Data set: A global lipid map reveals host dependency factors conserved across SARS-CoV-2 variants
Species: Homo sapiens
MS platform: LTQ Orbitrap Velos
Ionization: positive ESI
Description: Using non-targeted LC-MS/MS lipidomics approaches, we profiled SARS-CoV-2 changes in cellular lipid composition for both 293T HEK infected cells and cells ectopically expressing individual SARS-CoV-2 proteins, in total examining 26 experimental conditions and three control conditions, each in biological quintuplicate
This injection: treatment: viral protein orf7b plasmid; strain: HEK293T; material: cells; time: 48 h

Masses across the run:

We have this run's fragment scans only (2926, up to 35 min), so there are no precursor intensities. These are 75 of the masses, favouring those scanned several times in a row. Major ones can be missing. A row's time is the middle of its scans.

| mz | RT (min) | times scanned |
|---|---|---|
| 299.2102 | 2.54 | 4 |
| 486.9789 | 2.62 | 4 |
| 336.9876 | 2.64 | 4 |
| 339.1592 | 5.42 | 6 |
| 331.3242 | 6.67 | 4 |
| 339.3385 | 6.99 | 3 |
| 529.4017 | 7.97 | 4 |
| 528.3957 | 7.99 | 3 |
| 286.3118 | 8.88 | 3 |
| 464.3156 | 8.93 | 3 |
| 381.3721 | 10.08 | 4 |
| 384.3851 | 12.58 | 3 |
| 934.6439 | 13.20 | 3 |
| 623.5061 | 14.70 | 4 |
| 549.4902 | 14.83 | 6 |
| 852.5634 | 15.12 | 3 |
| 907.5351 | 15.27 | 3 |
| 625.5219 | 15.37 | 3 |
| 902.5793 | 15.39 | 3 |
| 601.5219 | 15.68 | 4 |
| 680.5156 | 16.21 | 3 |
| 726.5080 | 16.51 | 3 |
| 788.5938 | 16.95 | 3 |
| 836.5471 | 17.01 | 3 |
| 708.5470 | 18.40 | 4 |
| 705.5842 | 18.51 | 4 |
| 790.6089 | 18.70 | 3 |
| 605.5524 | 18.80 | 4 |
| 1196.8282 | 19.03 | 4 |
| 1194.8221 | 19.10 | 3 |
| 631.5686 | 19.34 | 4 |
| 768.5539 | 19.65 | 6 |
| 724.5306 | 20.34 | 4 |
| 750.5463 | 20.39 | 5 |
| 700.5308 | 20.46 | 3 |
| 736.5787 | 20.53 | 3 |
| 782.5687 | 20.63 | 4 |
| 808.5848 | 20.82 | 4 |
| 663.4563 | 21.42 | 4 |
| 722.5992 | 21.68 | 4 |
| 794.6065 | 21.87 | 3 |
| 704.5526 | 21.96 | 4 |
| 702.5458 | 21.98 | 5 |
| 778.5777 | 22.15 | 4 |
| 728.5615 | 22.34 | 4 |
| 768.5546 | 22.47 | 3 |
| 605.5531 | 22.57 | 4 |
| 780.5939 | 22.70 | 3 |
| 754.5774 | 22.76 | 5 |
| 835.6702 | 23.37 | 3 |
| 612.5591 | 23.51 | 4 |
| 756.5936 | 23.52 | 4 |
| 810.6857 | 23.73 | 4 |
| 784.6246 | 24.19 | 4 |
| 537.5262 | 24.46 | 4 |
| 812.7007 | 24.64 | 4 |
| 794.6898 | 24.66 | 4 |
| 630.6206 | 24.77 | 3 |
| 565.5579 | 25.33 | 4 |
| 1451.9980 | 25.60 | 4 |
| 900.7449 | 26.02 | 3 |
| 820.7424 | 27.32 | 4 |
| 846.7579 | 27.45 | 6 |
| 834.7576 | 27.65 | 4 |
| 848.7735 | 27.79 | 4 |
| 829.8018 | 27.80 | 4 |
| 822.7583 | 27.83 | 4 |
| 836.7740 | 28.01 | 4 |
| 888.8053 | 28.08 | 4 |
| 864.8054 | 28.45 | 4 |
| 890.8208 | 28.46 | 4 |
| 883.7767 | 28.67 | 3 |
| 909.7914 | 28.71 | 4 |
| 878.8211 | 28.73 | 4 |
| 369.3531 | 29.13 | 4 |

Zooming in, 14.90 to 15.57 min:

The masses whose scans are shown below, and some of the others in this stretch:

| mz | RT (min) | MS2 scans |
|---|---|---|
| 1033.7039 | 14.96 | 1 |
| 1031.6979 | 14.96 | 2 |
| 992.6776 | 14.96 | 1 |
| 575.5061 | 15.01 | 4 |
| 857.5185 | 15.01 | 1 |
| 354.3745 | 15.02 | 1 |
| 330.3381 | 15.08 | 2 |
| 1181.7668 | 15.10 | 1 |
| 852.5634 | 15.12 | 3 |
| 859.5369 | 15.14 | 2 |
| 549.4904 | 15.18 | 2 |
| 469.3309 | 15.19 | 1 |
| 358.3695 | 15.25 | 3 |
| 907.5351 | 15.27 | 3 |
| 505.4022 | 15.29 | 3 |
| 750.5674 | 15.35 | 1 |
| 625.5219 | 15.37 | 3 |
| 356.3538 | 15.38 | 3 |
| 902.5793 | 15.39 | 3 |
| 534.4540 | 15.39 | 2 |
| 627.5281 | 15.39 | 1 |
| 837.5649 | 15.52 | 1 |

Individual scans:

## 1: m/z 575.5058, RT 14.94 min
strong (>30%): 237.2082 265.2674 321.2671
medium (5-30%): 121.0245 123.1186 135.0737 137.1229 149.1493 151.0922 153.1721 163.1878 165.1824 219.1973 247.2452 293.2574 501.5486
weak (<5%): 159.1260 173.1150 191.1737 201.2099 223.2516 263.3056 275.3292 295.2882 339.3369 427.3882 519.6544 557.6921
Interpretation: Tentative composition C37H67O4+. This scan alone may not settle the call. Some main peaks are unassigned, so the spectrum may be mixed.

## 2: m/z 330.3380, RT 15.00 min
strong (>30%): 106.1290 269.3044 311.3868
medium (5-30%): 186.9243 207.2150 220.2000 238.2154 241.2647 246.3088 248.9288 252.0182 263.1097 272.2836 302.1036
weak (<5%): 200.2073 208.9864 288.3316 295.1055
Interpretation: Tentative composition C20H44NO2+. Some main peaks are unassigned, so the spectrum may be mixed.

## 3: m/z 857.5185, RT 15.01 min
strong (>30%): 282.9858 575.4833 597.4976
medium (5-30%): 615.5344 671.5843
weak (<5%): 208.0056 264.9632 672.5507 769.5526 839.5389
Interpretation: Likely formula C43H79O13P ([M+Na]+, ion C43H79NaO13P+). This scan alone may not settle the call. Estimated probability 0.71.
Peaks: 615.5344 = C38H72NaO4+; 671.5843 = C40H79O7+

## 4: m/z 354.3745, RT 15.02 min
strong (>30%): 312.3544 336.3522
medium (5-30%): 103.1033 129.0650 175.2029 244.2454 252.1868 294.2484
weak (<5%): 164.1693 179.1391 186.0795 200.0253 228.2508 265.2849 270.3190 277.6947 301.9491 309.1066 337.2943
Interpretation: Tentative composition C23H48NO+. This scan alone may not settle the call. Some main peaks are unassigned, so the spectrum may be mixed.

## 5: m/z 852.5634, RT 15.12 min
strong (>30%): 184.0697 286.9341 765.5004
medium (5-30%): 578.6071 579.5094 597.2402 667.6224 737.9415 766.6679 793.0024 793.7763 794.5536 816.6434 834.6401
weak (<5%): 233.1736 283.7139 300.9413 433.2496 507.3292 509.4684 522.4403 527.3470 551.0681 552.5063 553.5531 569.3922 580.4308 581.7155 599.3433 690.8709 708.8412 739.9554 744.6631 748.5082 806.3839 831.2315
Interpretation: Tentative composition C43H83NO13P+. This ion alone may not settle the call. Some main peaks are unassigned, so the spectrum may be mixed.

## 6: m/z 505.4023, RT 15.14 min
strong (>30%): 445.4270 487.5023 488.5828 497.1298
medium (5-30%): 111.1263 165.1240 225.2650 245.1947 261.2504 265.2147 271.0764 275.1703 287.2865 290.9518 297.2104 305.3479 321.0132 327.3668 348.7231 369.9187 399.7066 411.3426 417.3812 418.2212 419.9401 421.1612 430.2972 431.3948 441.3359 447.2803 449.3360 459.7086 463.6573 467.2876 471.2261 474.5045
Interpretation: Tentative composition C30H53N2O4+. This scan alone may not settle the call. Some main peaks are unassigned, so the spectrum may be mixed.

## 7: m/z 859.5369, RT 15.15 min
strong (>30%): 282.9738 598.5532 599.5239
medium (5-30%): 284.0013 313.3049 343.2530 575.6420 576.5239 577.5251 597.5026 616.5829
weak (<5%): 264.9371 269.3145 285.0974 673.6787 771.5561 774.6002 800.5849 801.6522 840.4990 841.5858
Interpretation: Tentative composition C50H76NaO10+. This scan alone may not settle the call.

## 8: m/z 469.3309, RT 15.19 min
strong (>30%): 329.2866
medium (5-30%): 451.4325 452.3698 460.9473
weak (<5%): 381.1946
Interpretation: Tentative composition C28H46NaO4+. This scan alone may not settle the call. Estimated probability 0.69.
Peaks: 329.2866 = C23H37O+

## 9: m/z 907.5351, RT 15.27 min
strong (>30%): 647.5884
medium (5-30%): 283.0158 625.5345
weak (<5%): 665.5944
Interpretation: Composition C47H81NaO13P+; not identified further. This scan alone may not settle the call.

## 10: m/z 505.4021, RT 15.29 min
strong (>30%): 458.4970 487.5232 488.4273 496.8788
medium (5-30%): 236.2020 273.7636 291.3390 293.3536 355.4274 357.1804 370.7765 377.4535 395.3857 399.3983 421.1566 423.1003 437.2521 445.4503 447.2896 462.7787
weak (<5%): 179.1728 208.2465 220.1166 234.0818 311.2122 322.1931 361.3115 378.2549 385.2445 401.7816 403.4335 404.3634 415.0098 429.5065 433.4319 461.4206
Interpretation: Tentative composition C30H53N2O4+. This scan alone may not settle the call. Some main peaks are unassigned, so the spectrum may be mixed.

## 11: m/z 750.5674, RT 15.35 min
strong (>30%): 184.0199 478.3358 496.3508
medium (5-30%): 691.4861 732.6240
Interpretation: Tentative composition C40H81NO9P+. This scan alone may not settle the call.

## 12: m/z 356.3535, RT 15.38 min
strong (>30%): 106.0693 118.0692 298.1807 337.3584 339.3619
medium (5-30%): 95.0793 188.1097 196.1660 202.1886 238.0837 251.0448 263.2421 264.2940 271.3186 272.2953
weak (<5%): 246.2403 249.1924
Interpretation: Tentative composition C22H46NO2+. Some main peaks are unassigned, so the spectrum may be mixed.

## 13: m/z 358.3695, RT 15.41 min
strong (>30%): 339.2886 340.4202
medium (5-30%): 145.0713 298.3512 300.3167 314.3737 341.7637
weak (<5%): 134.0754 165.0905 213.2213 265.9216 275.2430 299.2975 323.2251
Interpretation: Composition C22H48NO2+; not identified further.

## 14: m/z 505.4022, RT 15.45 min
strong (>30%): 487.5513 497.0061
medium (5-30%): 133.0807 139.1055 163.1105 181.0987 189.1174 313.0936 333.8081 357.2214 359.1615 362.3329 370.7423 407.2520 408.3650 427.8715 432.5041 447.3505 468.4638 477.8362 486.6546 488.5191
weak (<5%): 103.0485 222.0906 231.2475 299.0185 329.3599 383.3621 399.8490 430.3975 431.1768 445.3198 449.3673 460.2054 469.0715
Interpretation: Tentative composition C30H53N2O4+. This scan alone may not settle the call. Some main peaks are unassigned, so the spectrum may be mixed.

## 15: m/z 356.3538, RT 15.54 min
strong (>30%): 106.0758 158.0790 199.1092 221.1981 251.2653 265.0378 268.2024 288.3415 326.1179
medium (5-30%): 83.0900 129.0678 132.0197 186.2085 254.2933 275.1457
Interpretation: Composition C22H46NO2+; not identified further.

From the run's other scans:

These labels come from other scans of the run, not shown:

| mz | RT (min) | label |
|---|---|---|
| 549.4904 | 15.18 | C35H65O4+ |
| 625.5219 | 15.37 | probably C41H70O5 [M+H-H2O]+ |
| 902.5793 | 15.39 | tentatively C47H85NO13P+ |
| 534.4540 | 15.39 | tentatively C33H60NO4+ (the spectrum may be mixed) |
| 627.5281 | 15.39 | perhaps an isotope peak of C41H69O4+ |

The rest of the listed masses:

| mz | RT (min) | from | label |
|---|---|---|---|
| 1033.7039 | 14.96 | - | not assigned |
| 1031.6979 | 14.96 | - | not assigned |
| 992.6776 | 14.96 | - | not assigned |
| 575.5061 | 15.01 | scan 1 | tentatively C37H67O4+ (the spectrum may be mixed) |
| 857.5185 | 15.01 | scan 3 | probably C43H79O13P [M+Na]+ |
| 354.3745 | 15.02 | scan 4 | tentatively C23H48NO+ (the spectrum may be mixed) |
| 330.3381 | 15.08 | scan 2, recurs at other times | tentatively C20H44NO2+ (the spectrum may be mixed) (perhaps background, or a peak's tail) |
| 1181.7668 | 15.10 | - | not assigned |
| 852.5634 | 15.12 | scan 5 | tentatively C43H83NO13P+ (the spectrum may be mixed) |
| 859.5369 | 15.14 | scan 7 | tentatively C50H76NaO10+ |
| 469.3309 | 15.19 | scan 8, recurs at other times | tentatively C28H46NaO4+ (perhaps background, or a peak's tail) |
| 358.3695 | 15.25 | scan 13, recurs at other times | probably C22H48NO2+ (perhaps background, or a peak's tail) |
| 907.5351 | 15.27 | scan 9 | probably C47H81NaO13P+ |
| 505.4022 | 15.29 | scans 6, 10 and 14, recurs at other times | tentatively C30H53N2O4+ (the spectrum may be mixed) (perhaps background, or a peak's tail) |
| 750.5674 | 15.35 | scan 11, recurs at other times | tentatively C40H81NO9P+ (perhaps background, or a peak's tail) |
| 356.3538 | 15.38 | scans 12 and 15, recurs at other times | tentatively C22H46NO2+ (the spectrum may be mixed) (perhaps background, or a peak's tail) |
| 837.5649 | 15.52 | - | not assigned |